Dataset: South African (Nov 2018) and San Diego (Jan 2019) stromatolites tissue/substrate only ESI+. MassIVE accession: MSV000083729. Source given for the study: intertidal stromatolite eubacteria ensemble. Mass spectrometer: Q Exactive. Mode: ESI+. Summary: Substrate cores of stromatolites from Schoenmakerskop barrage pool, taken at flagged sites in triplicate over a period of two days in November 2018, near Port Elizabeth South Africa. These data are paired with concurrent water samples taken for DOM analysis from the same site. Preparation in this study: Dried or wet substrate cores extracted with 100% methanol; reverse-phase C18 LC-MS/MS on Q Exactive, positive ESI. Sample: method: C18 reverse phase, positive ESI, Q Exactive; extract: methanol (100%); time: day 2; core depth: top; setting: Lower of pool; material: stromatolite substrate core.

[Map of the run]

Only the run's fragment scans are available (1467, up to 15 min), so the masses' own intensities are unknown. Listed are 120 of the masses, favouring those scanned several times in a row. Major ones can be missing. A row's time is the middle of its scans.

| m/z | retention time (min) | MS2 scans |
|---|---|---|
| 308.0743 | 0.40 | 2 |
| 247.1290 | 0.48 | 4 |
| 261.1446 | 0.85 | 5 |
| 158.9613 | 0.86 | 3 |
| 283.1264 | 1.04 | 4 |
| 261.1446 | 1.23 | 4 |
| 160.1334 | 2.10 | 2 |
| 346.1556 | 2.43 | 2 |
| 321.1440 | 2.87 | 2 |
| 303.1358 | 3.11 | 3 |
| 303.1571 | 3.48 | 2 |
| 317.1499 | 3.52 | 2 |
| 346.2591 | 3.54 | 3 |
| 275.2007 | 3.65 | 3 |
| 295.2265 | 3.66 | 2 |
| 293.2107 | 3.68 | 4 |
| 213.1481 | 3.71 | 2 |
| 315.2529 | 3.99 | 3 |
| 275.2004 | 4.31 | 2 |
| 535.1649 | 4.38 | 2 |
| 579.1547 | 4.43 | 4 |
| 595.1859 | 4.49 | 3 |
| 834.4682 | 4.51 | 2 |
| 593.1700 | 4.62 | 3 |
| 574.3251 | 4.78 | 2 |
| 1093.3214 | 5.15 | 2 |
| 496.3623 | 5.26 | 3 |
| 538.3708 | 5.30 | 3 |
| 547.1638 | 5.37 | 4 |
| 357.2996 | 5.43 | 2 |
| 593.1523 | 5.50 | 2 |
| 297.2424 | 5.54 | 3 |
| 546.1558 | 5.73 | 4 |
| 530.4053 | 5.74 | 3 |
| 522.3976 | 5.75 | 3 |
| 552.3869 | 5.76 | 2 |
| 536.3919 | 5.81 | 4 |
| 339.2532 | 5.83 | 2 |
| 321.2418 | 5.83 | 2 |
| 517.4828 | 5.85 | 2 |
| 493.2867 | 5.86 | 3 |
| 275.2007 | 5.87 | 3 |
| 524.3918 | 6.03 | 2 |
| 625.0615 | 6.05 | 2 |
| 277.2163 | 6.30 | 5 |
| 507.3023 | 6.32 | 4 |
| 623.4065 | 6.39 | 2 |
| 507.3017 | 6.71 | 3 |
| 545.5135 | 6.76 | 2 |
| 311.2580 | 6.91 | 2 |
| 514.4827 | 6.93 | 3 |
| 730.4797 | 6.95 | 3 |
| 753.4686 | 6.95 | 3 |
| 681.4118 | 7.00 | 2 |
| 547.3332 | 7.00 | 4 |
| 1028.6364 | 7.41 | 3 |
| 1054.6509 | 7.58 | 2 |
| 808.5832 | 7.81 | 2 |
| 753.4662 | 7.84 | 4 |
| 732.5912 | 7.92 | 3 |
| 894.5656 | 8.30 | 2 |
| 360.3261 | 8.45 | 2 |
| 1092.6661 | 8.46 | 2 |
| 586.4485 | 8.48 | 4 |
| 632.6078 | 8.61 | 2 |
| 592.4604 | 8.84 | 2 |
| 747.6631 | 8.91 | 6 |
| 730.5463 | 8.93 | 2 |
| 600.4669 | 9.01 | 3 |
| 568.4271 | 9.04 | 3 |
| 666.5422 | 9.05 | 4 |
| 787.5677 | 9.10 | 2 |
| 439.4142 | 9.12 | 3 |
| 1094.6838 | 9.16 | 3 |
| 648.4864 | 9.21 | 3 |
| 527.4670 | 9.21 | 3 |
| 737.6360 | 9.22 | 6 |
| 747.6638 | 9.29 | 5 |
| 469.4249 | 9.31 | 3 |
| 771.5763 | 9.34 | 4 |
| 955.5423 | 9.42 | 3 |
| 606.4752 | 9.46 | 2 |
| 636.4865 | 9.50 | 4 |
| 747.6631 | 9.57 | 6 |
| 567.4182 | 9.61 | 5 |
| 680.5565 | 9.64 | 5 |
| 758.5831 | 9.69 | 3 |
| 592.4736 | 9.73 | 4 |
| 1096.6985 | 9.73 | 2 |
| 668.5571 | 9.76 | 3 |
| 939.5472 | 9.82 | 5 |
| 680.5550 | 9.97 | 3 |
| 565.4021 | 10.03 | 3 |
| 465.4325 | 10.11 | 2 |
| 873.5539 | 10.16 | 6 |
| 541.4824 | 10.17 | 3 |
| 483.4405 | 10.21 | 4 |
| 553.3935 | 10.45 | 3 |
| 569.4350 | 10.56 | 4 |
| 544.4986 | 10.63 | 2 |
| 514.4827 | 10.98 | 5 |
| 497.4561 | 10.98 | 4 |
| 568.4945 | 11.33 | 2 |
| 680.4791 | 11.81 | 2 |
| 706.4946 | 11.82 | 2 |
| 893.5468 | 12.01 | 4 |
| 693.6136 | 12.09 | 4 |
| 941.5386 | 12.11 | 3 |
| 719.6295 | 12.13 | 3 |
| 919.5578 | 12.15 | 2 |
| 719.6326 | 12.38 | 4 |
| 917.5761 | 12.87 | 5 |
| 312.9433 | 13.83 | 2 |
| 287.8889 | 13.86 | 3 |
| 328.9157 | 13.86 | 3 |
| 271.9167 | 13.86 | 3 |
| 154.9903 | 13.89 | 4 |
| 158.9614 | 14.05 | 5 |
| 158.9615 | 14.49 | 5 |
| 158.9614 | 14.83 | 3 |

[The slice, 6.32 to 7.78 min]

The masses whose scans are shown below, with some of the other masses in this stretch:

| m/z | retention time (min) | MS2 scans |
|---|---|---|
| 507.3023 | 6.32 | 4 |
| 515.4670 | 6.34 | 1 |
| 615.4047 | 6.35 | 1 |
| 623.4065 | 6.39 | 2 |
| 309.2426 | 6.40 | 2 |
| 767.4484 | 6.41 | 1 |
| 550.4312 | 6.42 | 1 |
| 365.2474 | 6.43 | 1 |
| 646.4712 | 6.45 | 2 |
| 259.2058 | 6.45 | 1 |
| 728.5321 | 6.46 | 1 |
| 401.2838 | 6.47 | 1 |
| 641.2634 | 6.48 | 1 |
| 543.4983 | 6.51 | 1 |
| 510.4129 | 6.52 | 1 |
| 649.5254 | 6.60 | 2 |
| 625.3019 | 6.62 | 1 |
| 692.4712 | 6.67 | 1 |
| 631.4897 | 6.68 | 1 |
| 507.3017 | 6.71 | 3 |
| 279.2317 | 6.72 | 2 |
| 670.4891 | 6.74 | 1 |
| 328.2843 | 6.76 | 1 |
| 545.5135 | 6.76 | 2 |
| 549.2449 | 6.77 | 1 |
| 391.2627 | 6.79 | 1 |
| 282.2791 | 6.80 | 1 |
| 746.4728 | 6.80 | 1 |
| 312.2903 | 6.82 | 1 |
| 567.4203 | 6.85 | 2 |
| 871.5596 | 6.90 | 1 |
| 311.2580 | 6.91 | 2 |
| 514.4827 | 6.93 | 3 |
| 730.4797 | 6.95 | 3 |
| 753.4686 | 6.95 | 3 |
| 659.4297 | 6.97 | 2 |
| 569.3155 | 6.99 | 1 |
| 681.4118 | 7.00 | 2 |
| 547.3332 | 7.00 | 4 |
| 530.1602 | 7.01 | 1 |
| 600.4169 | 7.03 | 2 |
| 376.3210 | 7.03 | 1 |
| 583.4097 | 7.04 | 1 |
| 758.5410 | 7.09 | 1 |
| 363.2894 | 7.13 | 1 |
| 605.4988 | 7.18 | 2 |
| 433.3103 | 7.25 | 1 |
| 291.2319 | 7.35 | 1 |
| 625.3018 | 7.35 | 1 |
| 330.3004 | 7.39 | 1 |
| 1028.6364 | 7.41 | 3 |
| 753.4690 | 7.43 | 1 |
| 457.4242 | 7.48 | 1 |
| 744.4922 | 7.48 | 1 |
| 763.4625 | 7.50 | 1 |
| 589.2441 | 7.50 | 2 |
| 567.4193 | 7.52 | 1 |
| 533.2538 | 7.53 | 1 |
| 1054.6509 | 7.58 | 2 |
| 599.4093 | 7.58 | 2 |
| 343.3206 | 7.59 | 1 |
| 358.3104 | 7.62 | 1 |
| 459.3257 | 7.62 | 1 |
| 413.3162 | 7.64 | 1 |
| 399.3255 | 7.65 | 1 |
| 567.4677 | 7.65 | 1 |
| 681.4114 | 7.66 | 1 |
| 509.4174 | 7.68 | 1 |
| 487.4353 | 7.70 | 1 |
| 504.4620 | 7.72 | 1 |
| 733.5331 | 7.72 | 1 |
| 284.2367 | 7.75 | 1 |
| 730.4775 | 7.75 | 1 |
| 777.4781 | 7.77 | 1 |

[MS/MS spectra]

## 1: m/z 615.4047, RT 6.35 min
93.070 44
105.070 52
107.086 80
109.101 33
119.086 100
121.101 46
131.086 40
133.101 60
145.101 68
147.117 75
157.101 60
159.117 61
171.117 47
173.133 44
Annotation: The ion is C40H55O5+. Class: Prenol lipids.
Peak assignments:
  93.070 C7H9+
  105.070 C8H9+
  107.086 C8H11+
  109.101 C8H13+
  119.086 C9H11+
  121.101 C9H13+
  131.086 C10H11+
  133.101 C10H13+
  145.101 C11H13+
  147.117 C11H15+
  157.101 C12H13+
  159.117 C12H15+
  171.117 C13H15+
  173.133 C13H17+

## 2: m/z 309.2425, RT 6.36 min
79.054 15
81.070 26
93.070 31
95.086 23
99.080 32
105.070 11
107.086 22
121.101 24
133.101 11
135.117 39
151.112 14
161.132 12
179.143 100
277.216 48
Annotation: The ion is C19H33O3+. Class: Fatty Acyls. Possibly formed in the source.
Peak assignments:
  79.054 C6H7+
  81.070 C6H9+
  93.070 C7H9+
  95.086 C7H11+
  99.080 C6H11O+
  105.070 C8H9+
  107.086 C8H11+
  121.101 C9H13+
  133.101 C10H13+
  135.117 C10H15+
  151.112 C10H15O+
  161.132 C12H17+
  179.143 C12H19O+
  277.216 C18H29O2+

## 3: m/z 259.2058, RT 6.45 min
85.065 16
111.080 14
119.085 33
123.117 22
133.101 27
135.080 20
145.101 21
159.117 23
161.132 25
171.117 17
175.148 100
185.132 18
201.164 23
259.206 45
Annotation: The ion is C18H27O+. Class: Prenol lipids.
Peak assignments:
  85.065 C5H9O+
  111.080 C7H11O+
  119.085 C9H11+
  123.117 C9H15+
  133.101 C10H13+
  135.080 C9H11O+
  145.101 C11H13+
  159.117 C12H15+
  161.132 C12H17+
  171.117 C13H15+
  175.148 C13H19+
  185.132 C14H17+
  201.164 C15H21+
  259.206 precursor

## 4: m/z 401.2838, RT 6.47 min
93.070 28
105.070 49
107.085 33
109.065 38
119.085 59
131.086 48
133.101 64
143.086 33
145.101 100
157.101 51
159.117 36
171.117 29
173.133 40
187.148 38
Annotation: Level 4: C29H37O+.
Peak assignments:
  93.070 C7H9+
  105.070 C8H9+
  107.085 C8H11+
  109.065 C7H9O+
  119.085 C9H11+
  131.086 C10H11+
  133.101 C10H13+
  143.086 C11H11+
  145.101 C11H13+
  157.101 C12H13+
  159.117 C12H15+
  171.117 C13H15+
  173.133 C13H17+
  187.148 C14H19+

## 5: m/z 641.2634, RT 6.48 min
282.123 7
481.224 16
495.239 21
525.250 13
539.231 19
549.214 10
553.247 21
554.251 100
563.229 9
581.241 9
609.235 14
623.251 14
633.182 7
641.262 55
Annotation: Likely formula C35H36N4O8 ([M+H]+, ion C35H37N4O8+). Class: Tetrapyrroles and derivatives.
Peak assignments:
  282.123 C16H16N3O2+
  481.224 C29H29N4O3+
  539.231 C33H33NO6+•
  549.214 C32H29N4O5+
  553.247 C34H35NO6+•
  563.229 C33H31N4O5+
  609.235 C34H33N4O7+
  623.251 C35H35N4O7+
  641.262 precursor

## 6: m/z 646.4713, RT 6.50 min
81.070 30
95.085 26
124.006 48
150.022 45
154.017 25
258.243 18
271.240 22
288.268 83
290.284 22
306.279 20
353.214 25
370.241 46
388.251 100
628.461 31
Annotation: C35H68NO7S+ fits the precursor's mass; [M+H]+ of C35H67NO7S. Structure not assigned.
Peak assignments:
  81.070 C6H9+
  95.085 C7H11+
  124.006 C2H6NO3S+
  150.022 C4H8NO3S+
  154.017 C3H8NO4S+
  258.243 C15H32NO2+
  288.268 C20H34N+
  290.284 C20H36N+
  306.279 C20H36NO+
  353.214 C20H33O3S+
  370.241 C20H36NO3S+
  388.251 C20H38NO4S+
  628.461 C35H66NO6S+

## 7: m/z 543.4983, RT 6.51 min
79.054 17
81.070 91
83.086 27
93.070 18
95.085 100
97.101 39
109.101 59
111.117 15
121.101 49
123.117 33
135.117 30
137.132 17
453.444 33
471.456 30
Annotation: Likely formula C33H66O5 ([M+H]+, ion C33H67O5+).
Chance of each structure for C33H66O5 [M+H]+:
  2-[2,2,3,3-tetrakis(2-hydroxyethyl)cyclotricosyl]ethanol, OCCC1CCCCCCCCCCCCCCCCCCCCC(CCO)(CCO)C1(CCO)CCO 0.20
  cyclotritriacontane-1,1,2,2,3-pentol, OC1CCCCCCCCCCCCCCCCCCCCCCCCCCCCCCC(O)(O)C1(O)O 0.10
  [2,2,3,3-tetrakis(hydroxymethyl)cyclooctacosyl]methanol, OCC1CCCCCCCCCCCCCCCCCCCCCCCCCC(CO)(CO)C1(CO)CO 0.07
  other 0.63
Peak assignments:
  79.054 C6H7+
  81.070 C6H9+
  83.086 C6H11+
  93.070 C7H9+
  95.085 C7H11+
  97.101 C7H13+
  109.101 C8H13+
  111.117 C8H15+
  121.101 C9H13+
  123.117 C9H15+
  135.117 C10H15+
  137.132 C10H17+
  453.444 C33H57+
  471.456 C33H59O+

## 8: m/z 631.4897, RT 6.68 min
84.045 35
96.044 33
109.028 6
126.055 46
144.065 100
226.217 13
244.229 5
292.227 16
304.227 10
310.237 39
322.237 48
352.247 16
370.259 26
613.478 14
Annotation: Likely formula C34H66N2O8 ([M+H]+, ion C34H67N2O8+).
Chance of each structure for C34H66N2O8 [M+H]+:
  CCCCCCCCCCCC(O)CC(=O)NC(C=O)C(NC(=O)CC(O)CCCCCCCCCCC)C(O)C(O)CO 0.15
  CCCCCCCCCCCC(O)CC(=O)NC1C(O)OC(CO)C(O)C1NC(=O)CC(O)CCCCCCCCCCC (in silico) 0.06
  other 0.79
Peak assignments:
  84.045 C4H6NO+
  96.044 C5H6NO+
  109.028 C6H5O2+
  126.055 C6H8NO2+
  144.065 C6H10NO3+
  226.217 C14H28NO+
  292.227 C18H30NO2+
  304.227 C19H30NO2+
  310.237 C18H32NO3+
  322.237 C19H32NO3+
  370.259 C20H36NO5+
  613.478 C34H65N2O7+

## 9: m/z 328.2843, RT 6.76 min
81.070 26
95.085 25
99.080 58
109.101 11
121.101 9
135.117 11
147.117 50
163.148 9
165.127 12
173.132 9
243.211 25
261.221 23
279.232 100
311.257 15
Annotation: The ion is C19H38NO3+.
Peak assignments:
  81.070 C6H9+
  95.085 C7H11+
  99.080 C6H11O+
  109.101 C8H13+
  121.101 C9H13+
  135.117 C10H15+
  147.117 C11H15+
  163.148 C12H19+
  165.127 C11H17O+
  173.132 C13H17+
  243.211 C18H27+
  261.221 C18H29O+
  279.232 C18H31O2+
  311.257 C19H35O3+

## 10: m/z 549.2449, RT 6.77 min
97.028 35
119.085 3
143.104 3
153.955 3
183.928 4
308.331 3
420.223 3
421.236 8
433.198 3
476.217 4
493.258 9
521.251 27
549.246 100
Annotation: Losses from the precursor: CO to 521.251. Small ions: 97.028 C5H5O2+.

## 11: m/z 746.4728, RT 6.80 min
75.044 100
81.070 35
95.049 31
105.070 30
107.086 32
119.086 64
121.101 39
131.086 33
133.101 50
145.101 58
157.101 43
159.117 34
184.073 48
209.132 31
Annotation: Small ions: 159.117 C12H15+, 157.101 C12H13+, 145.101 C11H13+, 133.101 C10H13+, 131.086 C10H11+, 121.101 C9H13+, 119.086 C9H11+, 107.086 C8H11+, 105.070 C8H9+, 95.049 C6H7O+, 81.070 C6H9+, 75.044 C3H7O2+.

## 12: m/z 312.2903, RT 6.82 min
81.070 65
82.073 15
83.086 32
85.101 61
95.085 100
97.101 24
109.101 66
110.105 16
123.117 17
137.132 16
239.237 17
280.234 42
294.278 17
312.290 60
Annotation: The ion is C19H38NO2+.
Peak assignments:
  81.070 C6H9+
  83.086 C6H11+
  85.101 C6H13+
  95.085 C7H11+
  97.101 C7H13+
  109.101 C8H13+
  123.117 C9H15+
  137.132 C10H17+
  239.237 C16H31O+
  294.278 C19H36NO+
  312.290 precursor

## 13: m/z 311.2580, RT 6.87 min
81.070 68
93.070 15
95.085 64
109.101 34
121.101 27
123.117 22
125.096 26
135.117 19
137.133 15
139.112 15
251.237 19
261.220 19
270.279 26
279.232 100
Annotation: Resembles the [M+H-H2O]+ spectrum of 8-hydroxy-8-(3-octyloxiran-2-yl)octanoic acid (CCCCCCCCC1OC1C(O)CCCCCCC(=O)O, m/z 297.2424); the precursor differs by +CH2. That gives C19H35O3+. The link is tentative.
Peak assignments:
  81.070 C6H9+
  93.070 C7H9+
  95.085 C7H11+
  109.101 C8H13+
  121.101 C9H13+
  123.117 C9H15+
  125.096 C8H13O+
  135.117 C10H15+
  137.133 C10H17+
  139.112 C9H15O+
  251.237 C17H31O+
  279.232 C18H31O2+

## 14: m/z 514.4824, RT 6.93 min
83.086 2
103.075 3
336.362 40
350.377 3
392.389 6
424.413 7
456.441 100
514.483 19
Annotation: Best ion formula, uncertain: C31H64NO4+.
Peak assignments:
  336.362 C23H46N+
  424.413 C27H54NO2+
  456.441 C28H58NO3+
  514.483 precursor

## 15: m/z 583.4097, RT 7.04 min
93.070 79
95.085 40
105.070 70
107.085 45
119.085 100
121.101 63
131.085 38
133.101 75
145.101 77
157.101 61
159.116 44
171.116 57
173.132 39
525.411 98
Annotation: Small ions: 173.132 C13H17+, 171.116 C13H15+, 159.116 C12H15+, 157.101 C12H13+, 145.101 C11H13+, 133.101 C10H13+, 131.085 C10H11+, 121.101 C9H13+, 119.085 C9H11+, 107.085 C8H11+, 105.070 C8H9+, 95.085 C7H11+, 93.070 C7H9+.

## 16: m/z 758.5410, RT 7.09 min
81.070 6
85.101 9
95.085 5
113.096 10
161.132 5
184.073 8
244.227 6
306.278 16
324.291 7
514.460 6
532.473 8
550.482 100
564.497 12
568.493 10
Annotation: Candidate ion formulas, none certain: C41H76NO11+, score 0.59. The first would be C41H75NO11 as [M+H]+. If C41H76NO11+: peaks explained: 568.493 C34H66NO5+, 564.497 C35H66NO4+, 550.482 C34H64NO4+, 532.473 C34H62NO3+, 514.460 C34H60NO2+, 244.227 C14H30NO2+, 161.132 C12H17+, 113.096 C7H13O+, 95.085 C7H11+, 85.101 C6H13+, 81.070 C6H9+.

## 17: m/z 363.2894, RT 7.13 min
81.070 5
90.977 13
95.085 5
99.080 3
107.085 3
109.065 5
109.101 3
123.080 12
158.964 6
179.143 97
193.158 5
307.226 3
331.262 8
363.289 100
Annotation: The ion is C23H39O3+. Class: Fatty Acyls.
Peak assignments:
  81.070 C6H9+
  95.085 C7H11+
  109.065 C7H9O+
  123.080 C8H11O+
  179.143 C12H19O+
  193.158 C13H21O+
  331.262 C22H35O2+
  363.289 precursor

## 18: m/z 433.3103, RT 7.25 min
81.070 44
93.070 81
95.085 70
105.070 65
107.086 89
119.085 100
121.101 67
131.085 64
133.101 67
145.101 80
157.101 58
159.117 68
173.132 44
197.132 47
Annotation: The ion is C30H41O2+.
Peak assignments:
  81.070 C6H9+
  93.070 C7H9+
  95.085 C7H11+
  105.070 C8H9+
  107.086 C8H11+
  119.085 C9H11+
  121.101 C9H13+
  131.085 C10H11+
  133.101 C10H13+
  145.101 C11H13+
  157.101 C12H13+
  159.117 C12H15+
  173.132 C13H17+
  197.132 C15H17+

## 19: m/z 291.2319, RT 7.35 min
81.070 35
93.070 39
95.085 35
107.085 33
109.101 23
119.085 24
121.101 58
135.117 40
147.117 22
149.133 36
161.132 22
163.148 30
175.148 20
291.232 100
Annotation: The ion is C19H31O2+.
Peak assignments:
  81.070 C6H9+
  93.070 C7H9+
  95.085 C7H11+
  107.085 C8H11+
  109.101 C8H13+
  119.085 C9H11+
  121.101 C9H13+
  135.117 C10H15+
  147.117 C11H15+
  149.133 C11H17+
  161.132 C12H17+
  163.148 C12H19+
  175.148 C13H19+
  291.232 precursor

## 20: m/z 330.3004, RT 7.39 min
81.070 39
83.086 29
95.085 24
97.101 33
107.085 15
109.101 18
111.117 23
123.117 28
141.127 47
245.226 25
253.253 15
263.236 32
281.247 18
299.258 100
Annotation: The ion is C19H40NO3+. Class: Fatty Acyls.
Peak assignments:
  81.070 C6H9+
  83.086 C6H11+
  95.085 C7H11+
  97.101 C7H13+
  107.085 C8H11+
  109.101 C8H13+
  111.117 C8H15+
  123.117 C9H15+
  141.127 C9H17O+
  245.226 C18H29+
  253.253 C17H33O+
  263.236 C18H31O+
  281.247 C18H33O2+
  299.258 C18H35O3+

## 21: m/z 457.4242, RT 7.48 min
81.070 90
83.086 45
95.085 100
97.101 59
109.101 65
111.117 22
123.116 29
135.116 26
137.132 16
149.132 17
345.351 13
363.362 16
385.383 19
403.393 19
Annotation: Likely formula C28H56O4 ([M+H]+, ion C28H57O4+).
Chance of each structure for C28H56O4 [M+H]+:
  2-[1,2,2-tris(2-hydroxyethyl)cycloicosyl]ethanol, OCCC1(CCO)CCCCCCCCCCCCCCCCCCC1(CCO)CCO 0.17
  [1,2,2-tris(hydroxymethyl)cyclotetracosyl]methanol, OCC1(CO)CCCCCCCCCCCCCCCCCCCCCCC1(CO)CO 0.04
  other 0.79
Peak assignments:
  81.070 C6H9+
  83.086 C6H11+
  95.085 C7H11+
  97.101 C7H13+
  109.101 C8H13+
  111.117 C8H15+
  123.116 C9H15+
  135.116 C10H15+
  137.132 C10H17+
  149.132 C11H17+
  345.351 C25H45+
  363.362 C25H47O+
  385.383 C28H49+
  403.393 C28H51O+

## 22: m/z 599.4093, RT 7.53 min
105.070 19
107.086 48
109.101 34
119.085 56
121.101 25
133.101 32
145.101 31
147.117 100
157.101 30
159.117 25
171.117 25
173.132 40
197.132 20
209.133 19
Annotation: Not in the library, but it fragments like Astaxanthin (CC(C=CC=C(C)C=CC1C(C)C(=O)C(=O)CC1(C)C)=CC=CC=C(C)C=CC=C(C)C=CC1C(C)C(=O)C(=O)CC1(C)C) offset by +2.0157 = +H2. So [M+H]+ of C40H54O4. Most simply two more hydrogens (a reduced form), position undetermined. The link is tentative.
Peak assignments:
  105.070 C8H9+
  107.086 C8H11+
  109.101 C8H13+
  119.085 C9H11+
  121.101 C9H13+
  133.101 C10H13+
  145.101 C11H13+
  147.117 C11H15+
  157.101 C12H13+
  159.117 C12H15+
  171.117 C13H15+
  173.132 C13H17+
  197.132 C15H17+
  209.133 C16H17+

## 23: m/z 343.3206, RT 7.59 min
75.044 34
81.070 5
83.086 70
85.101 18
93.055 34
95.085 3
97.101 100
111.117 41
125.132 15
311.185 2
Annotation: Lipid MG O-18:1 (C21H42O3, [M+H]+); chains and positions are not fixed.
Peak assignments:
  75.044 C3H7O2+
  81.070 C6H9+
  83.086 C6H11+
  85.101 C6H13+
  93.055 C3H9O3+
  97.101 C7H13+
  111.117 C8H15+
  125.132 C9H17+

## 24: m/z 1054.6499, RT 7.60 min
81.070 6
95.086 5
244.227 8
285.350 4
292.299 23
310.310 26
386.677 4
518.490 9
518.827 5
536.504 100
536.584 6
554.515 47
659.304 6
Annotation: Small ions: 95.086 C7H11+, 81.070 C6H9+.

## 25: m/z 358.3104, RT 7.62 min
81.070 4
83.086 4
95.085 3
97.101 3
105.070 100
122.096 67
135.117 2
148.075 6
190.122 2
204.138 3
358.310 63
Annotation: Likely formula C24H39NO ([M+H]+, ion C24H40NO+).
Peak assignments:
  105.070 C8H9+
  122.096 C8H12N+
  148.075 C9H10NO+
  358.310 precursor

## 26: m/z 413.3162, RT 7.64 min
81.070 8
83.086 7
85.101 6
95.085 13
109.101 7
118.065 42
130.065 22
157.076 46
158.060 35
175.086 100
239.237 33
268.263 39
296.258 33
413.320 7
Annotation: The ion is C26H41N2O2+. Class: Indoles and derivatives.
Peak assignments:
  81.070 C6H9+
  83.086 C6H11+
  85.101 C6H13+
  95.085 C7H11+
  109.101 C8H13+
  118.065 C8H8N+
  130.065 C9H8N+
  157.076 C10H9N2+
  158.060 C10H8NO+
  175.086 C10H11N2O+
  239.237 C16H31O+
  268.263 C17H34NO+
  296.258 C18H34NO2+
  413.320 precursor

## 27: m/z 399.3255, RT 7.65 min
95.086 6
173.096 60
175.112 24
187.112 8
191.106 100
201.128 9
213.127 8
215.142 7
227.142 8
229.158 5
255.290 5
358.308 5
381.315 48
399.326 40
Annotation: Likely formula C27H42O2 ([M+H]+, ion C27H43O2+). Class: Steroids and steroid derivatives.
Chance of each structure for C27H42O2 [M+H]+:
  CC(C)CCCC(C)C1CCC2C3=C(CCC21C)C1(C)CCC(O)CC1=CC3=O 0.44
  CC1=C(C=CC2=CCCC3(C)C2CCC3C(C)CCCC(C)C)CC(O)CC1=O 0.06
  other 0.50
Peak assignments:
  95.086 C7H11+
  173.096 C12H13O+
  175.112 C12H15O+
  187.112 C13H15O+
  191.106 C12H15O2+
  213.127 C15H17O+
  227.142 C16H19O+
  229.158 C16H21O+
  381.315 C27H41O+
  399.326 precursor

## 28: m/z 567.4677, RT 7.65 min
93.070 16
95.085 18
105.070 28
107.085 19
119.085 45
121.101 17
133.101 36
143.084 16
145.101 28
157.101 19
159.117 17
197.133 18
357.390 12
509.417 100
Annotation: Small ions: 159.117 C12H15+, 157.101 C12H13+, 145.101 C11H13+, 133.101 C10H13+, 121.101 C9H13+, 119.085 C9H11+, 107.085 C8H11+, 105.070 C8H9+, 95.085 C7H11+, 93.070 C7H9+.

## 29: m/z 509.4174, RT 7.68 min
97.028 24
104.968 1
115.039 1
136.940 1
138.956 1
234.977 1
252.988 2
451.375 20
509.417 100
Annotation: Likely formula C29H58O5 ([M+Na]+, ion C29H58NaO5+). This ion alone may not settle the call.
Peak assignments:
  97.028 C5H5O2+
  115.039 C5H7O3+
  451.375 C26H52NaO4+
  509.417 precursor

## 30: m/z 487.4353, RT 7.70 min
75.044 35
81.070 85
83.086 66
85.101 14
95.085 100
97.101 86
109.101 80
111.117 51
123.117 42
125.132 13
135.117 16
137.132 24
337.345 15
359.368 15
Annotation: Elutes with scan 29, and the two masses fit one molecule, C29H58O5, as [M+Na]+ there and [M+H]+ here. So this ion is probably C29H59O5+.
Peak assignments:
  75.044 C3H7O2+
  81.070 C6H9+
  83.086 C6H11+
  85.101 C6H13+
  95.085 C7H11+
  97.101 C7H13+
  109.101 C8H13+
  111.117 C8H15+
  123.117 C9H15+
  125.132 C9H17+
  135.117 C10H15+
  137.132 C10H17+
  359.368 C26H47+

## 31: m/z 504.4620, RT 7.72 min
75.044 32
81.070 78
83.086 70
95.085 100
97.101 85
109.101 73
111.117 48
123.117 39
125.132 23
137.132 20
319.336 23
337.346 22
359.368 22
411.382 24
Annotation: Elutes with scan 29, and together they fit one molecule, C29H58O5, as [M+Na]+ there and [M+NH4]+ here. A weak lead: MG 26:0;O, C29H58O5, [M+NH4]+.
Peak assignments:
  75.044 C3H7O2+
  81.070 C6H9+
  83.086 C6H11+
  95.085 C7H11+
  97.101 C7H13+
  109.101 C8H13+
  111.117 C8H15+
  123.117 C9H15+
  125.132 C9H17+
  137.132 C10H17+
  359.368 C26H47+
  411.382 C26H51O3+

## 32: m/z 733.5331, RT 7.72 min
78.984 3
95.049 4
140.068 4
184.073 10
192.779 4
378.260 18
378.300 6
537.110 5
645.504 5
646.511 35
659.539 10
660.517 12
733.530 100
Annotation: Candidate ion formulas, none certain: C40H74N2NaO8+, score 0.24. Small ions: 95.049 C6H7O+.

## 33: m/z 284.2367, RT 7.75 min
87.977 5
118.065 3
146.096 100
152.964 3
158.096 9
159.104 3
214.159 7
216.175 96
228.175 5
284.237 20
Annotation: The ion is C20H30N+.
Peak assignments:
  146.096 C10H12N+
  158.096 C11H12N+
  214.159 C15H20N+
  216.175 C15H22N+
  228.175 C16H22N+
  284.237 precursor

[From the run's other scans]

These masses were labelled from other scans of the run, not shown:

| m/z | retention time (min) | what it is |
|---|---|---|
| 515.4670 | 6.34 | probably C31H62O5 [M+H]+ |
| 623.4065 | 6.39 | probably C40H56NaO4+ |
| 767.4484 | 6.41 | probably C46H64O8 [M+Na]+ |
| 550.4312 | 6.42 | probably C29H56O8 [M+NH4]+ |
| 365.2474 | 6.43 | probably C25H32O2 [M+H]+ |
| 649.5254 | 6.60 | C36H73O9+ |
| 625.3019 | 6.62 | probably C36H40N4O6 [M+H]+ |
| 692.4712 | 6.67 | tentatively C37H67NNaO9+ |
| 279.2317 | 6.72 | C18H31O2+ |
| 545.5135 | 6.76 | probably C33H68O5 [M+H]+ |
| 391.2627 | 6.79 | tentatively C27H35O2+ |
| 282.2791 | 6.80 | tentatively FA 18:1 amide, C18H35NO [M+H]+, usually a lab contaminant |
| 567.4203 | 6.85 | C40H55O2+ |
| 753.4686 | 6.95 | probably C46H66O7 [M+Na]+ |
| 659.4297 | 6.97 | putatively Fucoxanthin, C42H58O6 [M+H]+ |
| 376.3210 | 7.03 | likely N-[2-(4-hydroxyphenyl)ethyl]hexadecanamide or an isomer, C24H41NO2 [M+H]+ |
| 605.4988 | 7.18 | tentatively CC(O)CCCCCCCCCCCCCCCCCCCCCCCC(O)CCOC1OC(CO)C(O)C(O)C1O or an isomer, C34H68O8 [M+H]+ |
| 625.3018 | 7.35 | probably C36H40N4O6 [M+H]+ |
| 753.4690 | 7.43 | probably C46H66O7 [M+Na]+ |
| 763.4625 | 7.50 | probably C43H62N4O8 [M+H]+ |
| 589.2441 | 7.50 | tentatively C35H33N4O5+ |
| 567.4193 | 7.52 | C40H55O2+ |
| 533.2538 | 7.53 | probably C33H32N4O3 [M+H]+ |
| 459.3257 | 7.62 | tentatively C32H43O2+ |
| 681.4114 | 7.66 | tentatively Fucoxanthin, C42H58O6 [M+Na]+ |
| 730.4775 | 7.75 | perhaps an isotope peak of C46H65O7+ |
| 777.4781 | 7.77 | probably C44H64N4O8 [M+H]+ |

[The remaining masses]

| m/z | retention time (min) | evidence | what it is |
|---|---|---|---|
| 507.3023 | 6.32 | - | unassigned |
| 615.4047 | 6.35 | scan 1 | C40H55O5+ |
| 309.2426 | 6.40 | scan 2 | C19H33O3+ |
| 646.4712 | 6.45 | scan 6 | probably C35H67NO7S [M+H]+ |
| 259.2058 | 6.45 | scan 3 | C18H27O+ |
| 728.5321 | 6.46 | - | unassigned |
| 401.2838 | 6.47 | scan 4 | C29H37O+ |
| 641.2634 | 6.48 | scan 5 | probably C35H36N4O8 [M+H]+ |
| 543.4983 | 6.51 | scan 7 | probably C33H66O5 [M+H]+ |
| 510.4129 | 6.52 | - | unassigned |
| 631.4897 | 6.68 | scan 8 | probably C34H66N2O8 [M+H]+ |
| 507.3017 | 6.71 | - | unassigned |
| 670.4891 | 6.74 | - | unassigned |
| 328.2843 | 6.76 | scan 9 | C19H38NO3+ |
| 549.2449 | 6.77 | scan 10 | unassigned |
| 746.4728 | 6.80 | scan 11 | unassigned |
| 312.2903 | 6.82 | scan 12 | C19H38NO2+ |
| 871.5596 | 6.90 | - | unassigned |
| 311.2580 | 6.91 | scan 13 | C19H35O3+ |
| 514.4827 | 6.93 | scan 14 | tentatively C31H64NO4+ |
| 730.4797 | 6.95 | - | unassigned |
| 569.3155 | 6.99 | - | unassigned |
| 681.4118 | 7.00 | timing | probably [M+Na]+ of the molecule that gives 659.4297 (putatively Fucoxanthin) |
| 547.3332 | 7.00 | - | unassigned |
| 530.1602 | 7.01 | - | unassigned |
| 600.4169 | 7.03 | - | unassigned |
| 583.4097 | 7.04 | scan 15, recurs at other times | unassigned (perhaps background, or a peak's tail) |
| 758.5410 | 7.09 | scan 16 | unassigned |
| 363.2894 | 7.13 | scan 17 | C23H39O3+ |
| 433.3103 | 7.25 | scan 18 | C30H41O2+ |
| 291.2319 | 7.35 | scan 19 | C19H31O2+ |
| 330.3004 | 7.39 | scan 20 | C19H40NO3+ |
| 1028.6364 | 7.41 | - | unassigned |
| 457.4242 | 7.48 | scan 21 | probably C28H56O4 [M+H]+ |
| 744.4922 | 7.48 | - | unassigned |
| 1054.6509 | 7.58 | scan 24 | unassigned |
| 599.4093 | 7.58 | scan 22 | probably C40H54O4 [M+H]+ |
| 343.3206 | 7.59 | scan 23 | MG O-18:1, C21H42O3 [M+H]+ |
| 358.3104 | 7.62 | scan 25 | probably C24H39NO [M+H]+ |
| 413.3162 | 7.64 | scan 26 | C26H41N2O2+ |
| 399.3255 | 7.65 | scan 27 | probably C27H42O2 [M+H]+ |
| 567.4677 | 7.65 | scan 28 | unassigned |
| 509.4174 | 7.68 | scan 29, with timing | probably [M+Na]+ of the molecule that gives 504.4620 (tentatively MG 26:0;O) |
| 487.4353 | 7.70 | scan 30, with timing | probably [M+H]+ of the molecule that gives 504.4620 (tentatively MG 26:0;O) |
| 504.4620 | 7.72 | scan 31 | tentatively MG 26:0;O, C29H58O5 [M+NH4]+ |
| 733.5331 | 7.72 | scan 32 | unassigned |
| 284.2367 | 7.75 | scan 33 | C20H30N+ |

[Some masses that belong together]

- At 6.97 min, 2 masses probably come from one molecule, putatively Fucoxanthin (C42H58O6): 659.4297 [M+H]+ and 681.4118 [M+Na]+.
- At 7.72 min, 3 masses probably come from one molecule, tentatively MG 26:0;O (C29H58O5): 504.4620 [M+NH4]+, 487.4353 [M+H]+ and 509.4174 [M+Na]+.